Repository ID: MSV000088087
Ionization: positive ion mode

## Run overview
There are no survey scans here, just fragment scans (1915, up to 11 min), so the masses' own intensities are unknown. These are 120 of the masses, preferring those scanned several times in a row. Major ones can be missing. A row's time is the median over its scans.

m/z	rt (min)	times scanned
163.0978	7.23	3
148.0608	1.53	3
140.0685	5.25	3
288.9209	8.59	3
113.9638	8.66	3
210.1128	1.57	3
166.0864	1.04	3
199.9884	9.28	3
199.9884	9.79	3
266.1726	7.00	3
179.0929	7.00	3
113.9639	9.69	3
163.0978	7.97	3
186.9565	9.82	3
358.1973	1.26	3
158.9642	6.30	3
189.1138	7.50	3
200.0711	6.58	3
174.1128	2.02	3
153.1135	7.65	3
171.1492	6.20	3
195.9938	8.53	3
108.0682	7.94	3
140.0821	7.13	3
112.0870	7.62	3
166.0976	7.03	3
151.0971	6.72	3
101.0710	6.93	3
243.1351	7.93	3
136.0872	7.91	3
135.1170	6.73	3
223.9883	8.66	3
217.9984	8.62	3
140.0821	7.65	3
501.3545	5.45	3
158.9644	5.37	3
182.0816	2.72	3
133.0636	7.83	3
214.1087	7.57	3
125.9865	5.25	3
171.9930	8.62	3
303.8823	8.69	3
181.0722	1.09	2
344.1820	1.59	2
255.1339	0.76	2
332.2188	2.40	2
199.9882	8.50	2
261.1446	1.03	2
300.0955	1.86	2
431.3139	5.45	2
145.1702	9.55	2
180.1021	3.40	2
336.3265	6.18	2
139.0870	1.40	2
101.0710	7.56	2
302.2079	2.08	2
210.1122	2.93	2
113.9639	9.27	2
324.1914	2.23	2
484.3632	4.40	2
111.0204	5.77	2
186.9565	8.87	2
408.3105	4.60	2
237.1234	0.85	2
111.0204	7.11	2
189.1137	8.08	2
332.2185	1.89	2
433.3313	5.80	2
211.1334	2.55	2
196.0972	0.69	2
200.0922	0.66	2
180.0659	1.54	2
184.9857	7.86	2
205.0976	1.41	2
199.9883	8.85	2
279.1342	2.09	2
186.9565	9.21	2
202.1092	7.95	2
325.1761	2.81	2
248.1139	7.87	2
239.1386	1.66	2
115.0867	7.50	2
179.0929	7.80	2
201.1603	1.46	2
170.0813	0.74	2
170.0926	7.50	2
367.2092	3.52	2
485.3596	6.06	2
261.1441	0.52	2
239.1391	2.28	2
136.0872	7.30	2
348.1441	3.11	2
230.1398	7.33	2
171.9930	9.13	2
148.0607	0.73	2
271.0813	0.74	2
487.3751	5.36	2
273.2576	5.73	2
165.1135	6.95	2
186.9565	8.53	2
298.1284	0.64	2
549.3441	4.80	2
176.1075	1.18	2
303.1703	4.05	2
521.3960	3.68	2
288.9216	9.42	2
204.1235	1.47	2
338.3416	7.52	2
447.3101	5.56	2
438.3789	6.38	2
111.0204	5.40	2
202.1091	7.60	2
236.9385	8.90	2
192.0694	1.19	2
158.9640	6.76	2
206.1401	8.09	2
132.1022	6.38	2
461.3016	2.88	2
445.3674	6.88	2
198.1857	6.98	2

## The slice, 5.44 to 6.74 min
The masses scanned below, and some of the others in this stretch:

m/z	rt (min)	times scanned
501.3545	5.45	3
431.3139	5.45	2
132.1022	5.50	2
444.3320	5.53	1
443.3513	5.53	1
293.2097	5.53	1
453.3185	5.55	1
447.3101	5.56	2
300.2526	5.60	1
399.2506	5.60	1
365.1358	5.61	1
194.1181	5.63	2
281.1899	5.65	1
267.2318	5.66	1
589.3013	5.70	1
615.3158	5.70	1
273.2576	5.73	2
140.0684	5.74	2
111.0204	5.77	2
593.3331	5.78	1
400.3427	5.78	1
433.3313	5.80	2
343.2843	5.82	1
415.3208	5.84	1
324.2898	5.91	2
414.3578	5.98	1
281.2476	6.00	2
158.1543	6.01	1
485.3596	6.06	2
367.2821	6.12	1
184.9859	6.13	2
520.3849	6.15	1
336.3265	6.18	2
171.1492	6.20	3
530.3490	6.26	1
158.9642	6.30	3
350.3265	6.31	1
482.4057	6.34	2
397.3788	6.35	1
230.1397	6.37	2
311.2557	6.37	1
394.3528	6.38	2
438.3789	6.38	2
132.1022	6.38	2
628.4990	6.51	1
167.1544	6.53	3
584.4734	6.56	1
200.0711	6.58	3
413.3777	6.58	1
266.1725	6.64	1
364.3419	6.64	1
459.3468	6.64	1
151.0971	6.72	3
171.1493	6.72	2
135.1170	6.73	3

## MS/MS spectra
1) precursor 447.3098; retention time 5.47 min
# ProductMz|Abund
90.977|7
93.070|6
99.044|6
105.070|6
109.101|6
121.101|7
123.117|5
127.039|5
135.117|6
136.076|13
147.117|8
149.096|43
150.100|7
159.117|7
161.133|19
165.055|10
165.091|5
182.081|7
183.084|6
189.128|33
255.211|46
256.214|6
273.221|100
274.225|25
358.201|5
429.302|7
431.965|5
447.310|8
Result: Best ion formula, uncertain: C27H43O5+. (p = 0.60).
Peaks: m/z 93.070 C7H9+; m/z 99.044 C5H7O2+; m/z 105.070 C8H9+; m/z 109.101 C8H13+; m/z 121.101 C9H13+; m/z 123.117 C9H15+; m/z 127.039 C6H7O3+; m/z 135.117 C10H15+; m/z 147.117 C11H15+; m/z 149.096 C10H13O+; m/z 159.117 C12H15+; m/z 161.133 C12H17+; m/z 165.055 C9H9O3+; m/z 165.091 C10H13O2+; m/z 189.128 C13H17O+; m/z 255.211 C19H27+; m/z 273.221 C19H29O+; m/z 429.302 C27H41O4+ loss of H2O; m/z 447.310 C27H43O5+ precursor
Candidates for C27H42O5 [M+H]+, with the chance of each: CC1COC2(OC3CC4C5CCC6CC(O)CCC6(C)C5CCC4(C)C3C2C)C(O)C1=O, p=0.12; CC1C2C(CC3C4CCC5CC(O)CCC5(C)C4CCC32C)OC12CCC(C(=O)O)CO2 (in silico), p=0.04; other, p=0.84

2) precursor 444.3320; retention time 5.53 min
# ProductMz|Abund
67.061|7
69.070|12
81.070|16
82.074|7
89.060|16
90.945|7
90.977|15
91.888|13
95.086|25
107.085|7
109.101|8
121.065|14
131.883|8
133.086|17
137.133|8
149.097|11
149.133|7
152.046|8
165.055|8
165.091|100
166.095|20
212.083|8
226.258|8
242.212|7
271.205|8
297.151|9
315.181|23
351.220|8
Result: Best ion formula, uncertain: C24H46NO6+. (p = 0.90).
Peaks: m/z 69.070 C5H9+; m/z 81.070 C6H9+; m/z 95.086 C7H11+; m/z 107.085 C8H11+; m/z 109.101 C8H13+; m/z 121.065 C8H9O+; m/z 137.133 C10H17+; m/z 149.097 C10H13O+; m/z 149.133 C11H17+; m/z 165.055 C9H9O3+; m/z 165.091 C10H13O2+; m/z 242.212 C14H28NO2+; m/z 315.181 C16H27O6+

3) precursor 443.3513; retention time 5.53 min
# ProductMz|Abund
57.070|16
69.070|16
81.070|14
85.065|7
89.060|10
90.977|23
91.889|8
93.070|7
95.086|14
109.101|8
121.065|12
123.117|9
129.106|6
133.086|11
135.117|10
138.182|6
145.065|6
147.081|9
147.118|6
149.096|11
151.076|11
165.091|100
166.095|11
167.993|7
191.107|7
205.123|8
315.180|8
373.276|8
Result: Best ion formula, uncertain: C29H47O3+. (p = 0.80).
Peaks: m/z 57.070 C4H9+; m/z 69.070 C5H9+; m/z 81.070 C6H9+; m/z 85.065 C5H9O+; m/z 93.070 C7H9+; m/z 95.086 C7H11+; m/z 109.101 C8H13+; m/z 121.065 C8H9O+; m/z 123.117 C9H15+; m/z 135.117 C10H15+; m/z 145.065 C10H9O+; m/z 147.081 C10H11O+; m/z 147.118 C11H15+; m/z 149.096 C10H13O+; m/z 151.076 C9H11O2+; m/z 165.091 C10H13O2+; m/z 191.107 C12H15O2+; m/z 205.123 C13H17O2+

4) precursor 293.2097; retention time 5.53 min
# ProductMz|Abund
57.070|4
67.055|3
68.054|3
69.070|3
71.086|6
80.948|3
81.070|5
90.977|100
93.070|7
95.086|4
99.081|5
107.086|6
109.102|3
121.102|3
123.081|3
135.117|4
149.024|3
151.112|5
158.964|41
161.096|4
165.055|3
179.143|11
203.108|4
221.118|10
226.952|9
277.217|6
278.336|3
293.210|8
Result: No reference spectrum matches. No confident formula. Low-mass fragments fit 151.112 C10H15O+, 107.086 C8H11+, 93.070 C7H9+, 81.070 C6H9+, 71.086 C5H11+.

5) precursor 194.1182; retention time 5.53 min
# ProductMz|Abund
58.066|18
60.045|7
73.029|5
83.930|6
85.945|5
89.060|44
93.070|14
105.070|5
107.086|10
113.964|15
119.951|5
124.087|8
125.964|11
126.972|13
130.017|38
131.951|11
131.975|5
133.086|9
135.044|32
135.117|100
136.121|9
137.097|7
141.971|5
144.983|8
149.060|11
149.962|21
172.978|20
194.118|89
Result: Best ion formula, uncertain: C11H16NO2+. A better scan would help confirm this. (p = 0.78).
Peaks: m/z 58.066 C3H8N+; m/z 60.045 C2H6NO+; m/z 73.029 C3H5O2+; m/z 93.070 C7H9+; m/z 105.070 C8H9+ loss of C3H7NO2; m/z 107.086 C8H11+ loss of C3H5NO2; m/z 135.044 C8H7O2+ loss of C3H9N; m/z 135.117 C10H15+ loss of CHNO2; m/z 137.097 C9H13O+ loss of C2H3NO; m/z 149.060 C9H9O2+ loss of C2H7N; m/z 194.118 C11H16NO2+ precursor
Candidates, with the chance of each: (3-carboxyphenyl)methyl-trimethylazanium, C[N+](C)(C)Cc1cccc(C(=O)O)c1 as [M]+, p=0.24; (4-carboxyphenyl)methyl-trimethylazanium, C[N+](C)(C)Cc1ccc(C(=O)O)cc1 as [M]+, p=0.13; 1,3-Benzodioxolylbutanamine, CCC(N)Cc1ccc2c(c1)OCO2 as [M+H]+, p=0.05; other, p=0.58

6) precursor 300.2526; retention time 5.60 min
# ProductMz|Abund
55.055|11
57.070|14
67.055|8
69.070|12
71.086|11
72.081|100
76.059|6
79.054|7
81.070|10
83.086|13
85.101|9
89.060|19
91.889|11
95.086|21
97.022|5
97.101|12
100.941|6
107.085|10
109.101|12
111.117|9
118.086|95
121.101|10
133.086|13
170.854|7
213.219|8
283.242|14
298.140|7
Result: C17H34NO3+; most likely C17H33NO3 as [M+H]+. No structure assigned. (p = 0.93).
Peaks: m/z 55.055 C4H7+; m/z 57.070 C4H9+; m/z 67.055 C5H7+; m/z 69.070 C5H9+; m/z 71.086 C5H11+; m/z 72.081 C4H10N+; m/z 79.054 C6H7+; m/z 81.070 C6H9+; m/z 83.086 C6H11+; m/z 85.101 C6H13+; m/z 95.086 C7H11+; m/z 97.101 C7H13+; m/z 107.085 C8H11+; m/z 109.101 C8H13+; m/z 111.117 C8H15+; m/z 118.086 C5H12NO2+; m/z 121.101 C9H13+
Candidates for C17H33NO3 [M+H]+, with the chance of each: 2-(dodecanoylamino)pentanoic acid, CCCCCCCCCCCC(=O)NC(CCC)C(=O)O, p=0.23; Val-C12:0, CCCCCCCCCCCC(=O)NC(C(=O)O)C(C)C, p=0.13; other, p=0.64

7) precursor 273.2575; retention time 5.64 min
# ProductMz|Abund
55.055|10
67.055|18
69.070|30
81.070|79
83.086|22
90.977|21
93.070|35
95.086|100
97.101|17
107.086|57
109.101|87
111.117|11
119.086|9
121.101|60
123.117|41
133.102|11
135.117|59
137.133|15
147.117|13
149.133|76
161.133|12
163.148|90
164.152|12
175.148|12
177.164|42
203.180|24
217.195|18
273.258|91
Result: The ion is C20H33+. (p = 1.00).
Peaks: m/z 55.055 C4H7+; m/z 67.055 C5H7+; m/z 69.070 C5H9+; m/z 81.070 C6H9+; m/z 83.086 C6H11+; m/z 93.070 C7H9+; m/z 95.086 C7H11+; m/z 97.101 C7H13+; m/z 107.086 C8H11+; m/z 109.101 C8H13+; m/z 111.117 C8H15+; m/z 119.086 C9H11+; m/z 121.101 C9H13+; m/z 123.117 C9H15+; m/z 133.102 C10H13+; m/z 135.117 C10H15+; m/z 137.133 C10H17+; m/z 147.117 C11H15+; m/z 149.133 C11H17+; m/z 161.133 C12H17+; m/z 163.148 C12H19+; m/z 175.148 C13H19+ loss of C7H14; m/z 177.164 C13H21+ loss of C7H12; m/z 203.180 C15H23+ loss of C5H10; m/z 217.195 C16H25+ loss of C4H8; m/z 273.258 C20H33+ precursor

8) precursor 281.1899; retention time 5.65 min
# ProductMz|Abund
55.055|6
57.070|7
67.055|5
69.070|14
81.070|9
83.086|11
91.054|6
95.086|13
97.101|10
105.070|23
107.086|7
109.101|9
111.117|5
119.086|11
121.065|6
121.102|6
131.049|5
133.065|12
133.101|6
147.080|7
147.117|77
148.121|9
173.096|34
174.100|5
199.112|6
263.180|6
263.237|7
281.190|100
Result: The ion is C20H25O+. (p = 0.99).
Peaks: m/z 55.055 C4H7+; m/z 57.070 C4H9+; m/z 67.055 C5H7+; m/z 69.070 C5H9+; m/z 81.070 C6H9+; m/z 83.086 C6H11+; m/z 91.054 C7H7+; m/z 95.086 C7H11+; m/z 97.101 C7H13+; m/z 105.070 C8H9+; m/z 107.086 C8H11+; m/z 109.101 C8H13+; m/z 111.117 C8H15+; m/z 119.086 C9H11+; m/z 121.065 C8H9O+; m/z 121.102 C9H13+; m/z 131.049 C9H7O+; m/z 133.065 C9H9O+; m/z 133.101 C10H13+; m/z 147.080 C10H11O+; m/z 147.117 C11H15+; m/z 173.096 C12H13O+; m/z 199.112 C14H15O+ loss of C6H10; m/z 263.180 C20H23+ loss of H2O; m/z 281.190 C20H25O+ precursor

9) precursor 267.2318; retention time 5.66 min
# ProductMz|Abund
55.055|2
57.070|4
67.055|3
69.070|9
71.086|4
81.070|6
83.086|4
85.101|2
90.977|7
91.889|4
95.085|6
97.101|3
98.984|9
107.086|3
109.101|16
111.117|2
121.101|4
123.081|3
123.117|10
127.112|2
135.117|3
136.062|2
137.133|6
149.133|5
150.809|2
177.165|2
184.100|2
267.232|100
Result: The ion is C17H31O2+. (p = 0.98).
Peaks: m/z 55.055 C4H7+; m/z 57.070 C4H9+; m/z 67.055 C5H7+; m/z 69.070 C5H9+; m/z 71.086 C5H11+; m/z 81.070 C6H9+; m/z 83.086 C6H11+; m/z 85.101 C6H13+; m/z 95.085 C7H11+; m/z 97.101 C7H13+; m/z 107.086 C8H11+; m/z 109.101 C8H13+; m/z 111.117 C8H15+; m/z 121.101 C9H13+; m/z 123.081 C8H11O+; m/z 123.117 C9H15+; m/z 127.112 C8H15O+; m/z 135.117 C10H15+; m/z 137.133 C10H17+; m/z 149.133 C11H17+; m/z 177.165 C13H21+ loss of C4H10O2; m/z 267.232 C17H31O2+ precursor

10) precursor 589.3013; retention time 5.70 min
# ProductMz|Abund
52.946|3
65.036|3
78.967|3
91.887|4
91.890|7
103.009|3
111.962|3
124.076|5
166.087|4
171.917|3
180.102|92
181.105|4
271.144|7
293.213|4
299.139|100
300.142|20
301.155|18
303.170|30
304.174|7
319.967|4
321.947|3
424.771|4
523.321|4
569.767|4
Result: [M+H]+ of C33H40N4O6; a weak lead is C=CC1=C(C)C(Cc2[nH]c(Cc3[nH]c(C=C4NC(=O)C(C)=C4CC)c(C)c3CCC(=O)O)c(CCC(=O)O)c2C)NC1=O or something close to it. (p = 0.51). Class: Tetrapyrroles and derivatives.
Peaks: m/z 124.076 C7H10NO+; m/z 180.102 C10H14NO2+; m/z 271.144 C16H19N2O2+; m/z 299.139 C17H19N2O3+; m/z 301.155 C17H21N2O3+; m/z 303.170 C17H23N2O3+

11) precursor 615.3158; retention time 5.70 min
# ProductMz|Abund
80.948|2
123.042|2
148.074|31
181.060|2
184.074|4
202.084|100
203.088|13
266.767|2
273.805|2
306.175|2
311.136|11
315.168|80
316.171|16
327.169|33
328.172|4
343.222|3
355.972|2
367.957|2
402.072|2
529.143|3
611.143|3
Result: C33H44N4NaO6+; most likely C33H44N4O6 as [M+Na]+. No structure assigned. (p = 0.97). Class: Tetrapyrroles and derivatives.
Peaks: m/z 148.074 C7H11NNaO+; m/z 202.084 C10H13NNaO2+; m/z 315.168 C16H24N2NaO3+; m/z 327.169 C17H24N2NaO3+
Candidates for C33H44N4O6 [M+Na]+, with the chance of each: C=CC1=C(C)C(Cc2[nH]c(CC3=C(CCC(=O)O)C(C)C(=CC4NC(=O)C(C)C4CC)N3)c(CCC(=O)O)c2C)NC1=O, p=0.14; other, p=0.86

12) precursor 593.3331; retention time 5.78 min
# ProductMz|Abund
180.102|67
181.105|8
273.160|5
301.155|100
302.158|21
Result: Elutes with scan 11, and the two masses fit one molecule, C33H44N4O6, as [M+Na]+ there and [M+H]+ here. That would make the ion C33H45N4O6+.
Peaks: m/z 180.102 C10H14NO2+; m/z 273.160 C16H21N2O2+; m/z 301.155 C17H21N2O3+

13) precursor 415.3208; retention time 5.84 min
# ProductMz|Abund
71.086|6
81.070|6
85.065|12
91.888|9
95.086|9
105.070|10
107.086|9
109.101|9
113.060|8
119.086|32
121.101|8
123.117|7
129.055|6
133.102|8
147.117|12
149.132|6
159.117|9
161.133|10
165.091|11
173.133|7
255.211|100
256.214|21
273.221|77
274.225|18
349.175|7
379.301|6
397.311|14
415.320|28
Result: The ion is C27H43O3+. (p = 1.00).
Peaks: m/z 71.086 C5H11+; m/z 81.070 C6H9+; m/z 85.065 C5H9O+; m/z 95.086 C7H11+; m/z 105.070 C8H9+; m/z 107.086 C8H11+; m/z 109.101 C8H13+; m/z 113.060 C6H9O2+; m/z 119.086 C9H11+; m/z 121.101 C9H13+; m/z 123.117 C9H15+; m/z 129.055 C6H9O3+; m/z 133.102 C10H13+; m/z 147.117 C11H15+; m/z 149.132 C11H17+; m/z 159.117 C12H15+; m/z 161.133 C12H17+; m/z 165.091 C10H13O2+; m/z 173.133 C13H17+; m/z 255.211 C19H27+; m/z 273.221 C19H29O+; m/z 379.301 C27H39O+ loss of 2 H2O; m/z 397.311 C27H41O2+ loss of H2O; m/z 415.320 C27H43O3+ precursor

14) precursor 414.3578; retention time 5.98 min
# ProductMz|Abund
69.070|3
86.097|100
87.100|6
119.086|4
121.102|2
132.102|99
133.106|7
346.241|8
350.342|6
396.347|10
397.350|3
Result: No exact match. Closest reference: 3-hydroxyhexadecanoyl leucine, CCCCCCCCCCCCCC(O)CC(=O)NC(CC(C)C)C(=O)O ([M+H]+ 386.3265), shifted by +28.0313 (+C2H4). (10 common, 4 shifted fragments) Ion C24H48NO4+, neutral C24H47NO4. Reads as C2H4 more (chain two carbons longer, or two methyls).
Peaks: m/z 69.070 C5H9+; m/z 86.097 C5H12N+; m/z 121.102 C9H13+; m/z 132.102 C6H14NO2+; m/z 350.342 C23H44NO+ loss of CH2O2 + H2O; m/z 396.347 C24H46NO3+ loss of H2O

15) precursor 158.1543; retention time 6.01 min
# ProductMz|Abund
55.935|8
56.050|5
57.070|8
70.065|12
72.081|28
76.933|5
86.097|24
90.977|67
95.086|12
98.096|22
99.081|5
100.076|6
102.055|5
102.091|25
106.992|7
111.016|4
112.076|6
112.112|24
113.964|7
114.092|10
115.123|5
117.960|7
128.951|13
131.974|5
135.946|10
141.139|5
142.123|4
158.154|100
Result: C9H20NO+; most likely C9H19NO as [M+H]+. No structure assigned. (p = 0.84).
Peaks: m/z 56.050 C3H6N+; m/z 57.070 C4H9+; m/z 70.065 C4H8N+ loss of C5H12O; m/z 72.081 C4H10N+ loss of C5H10O; m/z 86.097 C5H12N+ loss of C4H8O; m/z 95.086 C7H11+; m/z 98.096 C6H12N+ loss of C3H8O; m/z 99.081 C6H11O+ loss of C3H9N; m/z 100.076 C5H10NO+ loss of C4H10; m/z 102.091 C5H12NO+ loss of C4H8; m/z 112.112 C7H14N+ loss of C2H6O; m/z 114.092 C6H12NO+ loss of C3H8; m/z 142.123 C8H16NO+ loss of CH4; m/z 158.154 C9H20NO+ precursor
Candidates for C9H19NO [M+H]+, with the chance of each: N-(2-methylpropyl)pentanamide, CCCCC(=O)NCC(C)C, p=0.11; 3-methyl-N-(2-methylpropyl)butanamide, CC(C)CNC(=O)CC(C)C, p=0.08; N,N-dibutylformamide, CCCCN(C=O)CCCC, p=0.04; other, p=0.77

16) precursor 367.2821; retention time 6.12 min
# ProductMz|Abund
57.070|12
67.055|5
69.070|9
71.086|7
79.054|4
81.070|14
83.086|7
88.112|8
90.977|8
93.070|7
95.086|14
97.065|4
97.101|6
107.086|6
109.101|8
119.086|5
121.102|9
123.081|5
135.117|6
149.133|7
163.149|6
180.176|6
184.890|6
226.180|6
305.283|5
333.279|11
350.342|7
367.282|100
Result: C20H40NaO4+; most likely C20H40O4 as [M+Na]+. No structure assigned. This ion alone may not settle the call. (p = 0.91).
Peaks: m/z 57.070 C4H9+; m/z 67.055 C5H7+; m/z 69.070 C5H9+; m/z 71.086 C5H11+; m/z 79.054 C6H7+; m/z 81.070 C6H9+; m/z 83.086 C6H11+; m/z 93.070 C7H9+; m/z 95.086 C7H11+; m/z 97.065 C6H9O+; m/z 97.101 C7H13+; m/z 107.086 C8H11+; m/z 109.101 C8H13+; m/z 119.086 C9H11+; m/z 121.102 C9H13+; m/z 123.081 C8H11O+; m/z 135.117 C10H15+; m/z 149.133 C11H17+; m/z 163.149 C12H19+; m/z 305.283 C19H38NaO+ loss of CH2O3; m/z 367.282 C20H40NaO4+ precursor

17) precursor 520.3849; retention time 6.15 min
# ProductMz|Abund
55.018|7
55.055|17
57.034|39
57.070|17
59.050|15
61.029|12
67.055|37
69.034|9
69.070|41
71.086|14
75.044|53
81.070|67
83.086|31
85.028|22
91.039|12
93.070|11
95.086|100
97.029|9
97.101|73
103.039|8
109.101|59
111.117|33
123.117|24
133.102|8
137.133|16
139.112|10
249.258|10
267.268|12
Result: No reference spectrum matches. Tentative formulas, best first: C27H54NO8+ 0.84. If C27H54NO8+: assigned product ions: 267.268 C18H35O+, 249.258 C18H33+, 139.112 C9H15O+, 137.133 C10H17+, 133.102 C10H13+, 123.117 C9H15+, 111.117 C8H15+, 109.101 C8H13+, 103.039 C4H7O3+, 97.101 C7H13+, 97.029 C5H5O2+, 95.086 C7H11+, 93.070 C7H9+, 91.039 C3H7O3+, 85.028 C4H5O2+, 83.086 C6H11+, 81.070 C6H9+, 75.044 C3H7O2+, 71.086 C5H11+, 69.070 C5H9+, 69.034 C4H5O+, 67.055 C5H7+, 61.029 C2H5O2+, 59.050 C3H7O+, 57.070 C4H9+, 57.034 C3H5O+, 55.055 C4H7+, 55.018 C3H3O+.

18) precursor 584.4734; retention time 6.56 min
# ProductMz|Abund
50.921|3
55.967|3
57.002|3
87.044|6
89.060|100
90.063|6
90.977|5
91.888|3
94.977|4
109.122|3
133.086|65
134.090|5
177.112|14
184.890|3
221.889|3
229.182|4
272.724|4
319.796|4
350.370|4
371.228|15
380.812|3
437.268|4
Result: [M+NH4]+ of C30H62O9; a weak lead is CCCCCCCCCCCCCCOCCOCCOCCOCCOCCOCCOCCOCCO or something close to it. (p = 0.58). Class: Organooxygen compounds.
Peaks: m/z 87.044 C4H7O2+; m/z 89.060 C4H9O2+; m/z 133.086 C6H13O3+; m/z 177.112 C8H17O4+; m/z 371.228 C16H35O9+

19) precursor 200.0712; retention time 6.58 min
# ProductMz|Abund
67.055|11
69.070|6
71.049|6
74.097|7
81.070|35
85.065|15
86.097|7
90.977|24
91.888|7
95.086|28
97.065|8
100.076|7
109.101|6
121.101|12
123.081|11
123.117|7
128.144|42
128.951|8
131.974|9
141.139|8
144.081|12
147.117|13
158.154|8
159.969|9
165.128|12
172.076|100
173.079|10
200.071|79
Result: Best ion formula, uncertain: C12H10NO2+. This spectrum alone may not be enough to confirm it.

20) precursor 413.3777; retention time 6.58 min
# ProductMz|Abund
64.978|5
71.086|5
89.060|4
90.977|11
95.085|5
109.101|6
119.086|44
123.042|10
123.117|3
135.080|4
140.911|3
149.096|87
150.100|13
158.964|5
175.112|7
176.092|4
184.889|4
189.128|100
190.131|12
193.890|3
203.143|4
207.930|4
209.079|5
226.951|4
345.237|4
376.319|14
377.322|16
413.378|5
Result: C29H49O+; most likely C29H48O as [M+H]+. No structure assigned. (p = 0.77). Class: Prenol lipids.
Peaks: m/z 71.086 C5H11+; m/z 95.085 C7H11+; m/z 109.101 C8H13+; m/z 119.086 C9H11+; m/z 149.096 C10H13O+; m/z 175.112 C12H15O+; m/z 189.128 C13H17O+; m/z 413.378 C29H49O+ precursor
Candidates for C29H48O [M+H]+, with the chance of each: 2,5,7,8-tetramethyl-2-(4,8,12-trimethyltridecyl)chromene, Cc1cc(C)c2c(c1C)OC(C)(CCCC(C)CCCC(C)CCCC(C)C)C=C2 (in silico), p=0.12; C=Cc1cc(C)c2c(c1)CCC(C)(CCCC(C)CCCC(C)CCCC(C)C)O2, p=0.03; other, p=0.85

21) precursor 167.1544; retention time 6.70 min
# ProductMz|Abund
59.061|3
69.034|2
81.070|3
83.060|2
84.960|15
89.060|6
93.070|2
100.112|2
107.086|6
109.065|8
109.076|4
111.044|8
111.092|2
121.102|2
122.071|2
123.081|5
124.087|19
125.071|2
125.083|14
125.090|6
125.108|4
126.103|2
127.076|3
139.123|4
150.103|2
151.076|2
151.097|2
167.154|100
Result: Best ion formula, uncertain: C10H19N2+. This spectrum alone may not be enough to confirm it.

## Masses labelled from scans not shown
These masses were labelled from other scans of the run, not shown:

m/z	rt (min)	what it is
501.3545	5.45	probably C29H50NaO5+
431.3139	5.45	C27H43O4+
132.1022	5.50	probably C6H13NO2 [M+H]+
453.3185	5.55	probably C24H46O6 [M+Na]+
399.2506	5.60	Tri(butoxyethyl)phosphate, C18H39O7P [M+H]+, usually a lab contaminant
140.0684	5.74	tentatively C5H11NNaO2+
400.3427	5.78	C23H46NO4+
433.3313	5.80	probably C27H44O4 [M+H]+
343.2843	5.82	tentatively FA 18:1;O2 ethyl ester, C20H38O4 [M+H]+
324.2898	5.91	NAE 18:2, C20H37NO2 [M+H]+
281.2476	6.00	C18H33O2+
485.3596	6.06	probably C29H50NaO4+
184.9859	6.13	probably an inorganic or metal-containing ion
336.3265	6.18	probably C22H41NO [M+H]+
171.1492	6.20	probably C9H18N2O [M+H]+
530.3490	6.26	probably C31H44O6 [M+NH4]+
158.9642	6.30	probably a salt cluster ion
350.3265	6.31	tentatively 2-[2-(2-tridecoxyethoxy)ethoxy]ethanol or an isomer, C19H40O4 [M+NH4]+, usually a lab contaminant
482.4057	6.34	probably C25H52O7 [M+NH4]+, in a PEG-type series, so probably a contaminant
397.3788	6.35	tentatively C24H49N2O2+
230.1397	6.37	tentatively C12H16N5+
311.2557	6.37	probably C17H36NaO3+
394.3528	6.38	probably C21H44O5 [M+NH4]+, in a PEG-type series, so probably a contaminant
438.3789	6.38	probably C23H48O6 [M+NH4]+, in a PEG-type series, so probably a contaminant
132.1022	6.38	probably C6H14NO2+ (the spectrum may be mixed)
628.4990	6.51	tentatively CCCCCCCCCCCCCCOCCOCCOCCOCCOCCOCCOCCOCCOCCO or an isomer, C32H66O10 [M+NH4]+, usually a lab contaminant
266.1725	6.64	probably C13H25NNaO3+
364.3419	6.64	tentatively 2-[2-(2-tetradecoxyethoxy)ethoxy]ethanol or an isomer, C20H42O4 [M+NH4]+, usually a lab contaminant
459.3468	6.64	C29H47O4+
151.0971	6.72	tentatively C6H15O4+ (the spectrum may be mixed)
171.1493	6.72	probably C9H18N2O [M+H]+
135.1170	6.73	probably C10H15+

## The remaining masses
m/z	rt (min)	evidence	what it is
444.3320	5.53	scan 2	tentatively C24H46NO6+
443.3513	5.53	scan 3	tentatively C29H47O3+
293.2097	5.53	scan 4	unknown
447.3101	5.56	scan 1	tentatively C27H43O5+
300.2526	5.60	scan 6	probably C17H33NO3 [M+H]+
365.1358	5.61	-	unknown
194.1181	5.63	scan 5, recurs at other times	tentatively C11H16NO2+ (perhaps background, or a peak's tail)
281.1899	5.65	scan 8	C20H25O+
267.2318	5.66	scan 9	C17H31O2+
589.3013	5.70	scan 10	tentatively C=CC1=C(C)C(Cc2[nH]c(Cc3[nH]c(C=C4NC(=O)C(C)=C4CC)c(C)c3CCC(=O)O)c(CCC(=O)O)c2C)NC1=O or an isomer, C33H40N4O6 [M+H]+
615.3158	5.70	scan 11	probably C33H44N4O6 [M+Na]+
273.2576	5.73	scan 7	C20H33+
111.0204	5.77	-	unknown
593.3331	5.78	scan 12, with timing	probably [M+H]+ of the molecule that gives 615.3158 (C33H44N4O6)
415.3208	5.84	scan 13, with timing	probably [M+H-H2O]+ of the molecule that gives 433.3313 (C27H44O4)
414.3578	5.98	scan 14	probably C24H47NO4 [M+H]+
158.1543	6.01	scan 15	probably C9H19NO [M+H]+
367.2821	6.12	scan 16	probably C20H40O4 [M+Na]+
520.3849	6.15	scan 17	unknown
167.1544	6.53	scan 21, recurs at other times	tentatively C10H19N2+ (perhaps background, or a peak's tail)
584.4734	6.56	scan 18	tentatively CCCCCCCCCCCCCCOCCOCCOCCOCCOCCOCCOCCOCCO or an isomer, C30H62O9 [M+NH4]+, usually a lab contaminant
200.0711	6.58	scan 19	tentatively C12H10NO2+
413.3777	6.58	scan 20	probably C29H48O [M+H]+

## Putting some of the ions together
- At 5.70 min, 2 masses probably come from one molecule, C33H44N4O6: 615.3158 [M+Na]+ and 593.3331 [M+H]+.
- At 5.80 min, 2 masses probably come from one molecule, C27H44O4: 433.3313 [M+H]+ and 415.3208 [M+H-H2O]+.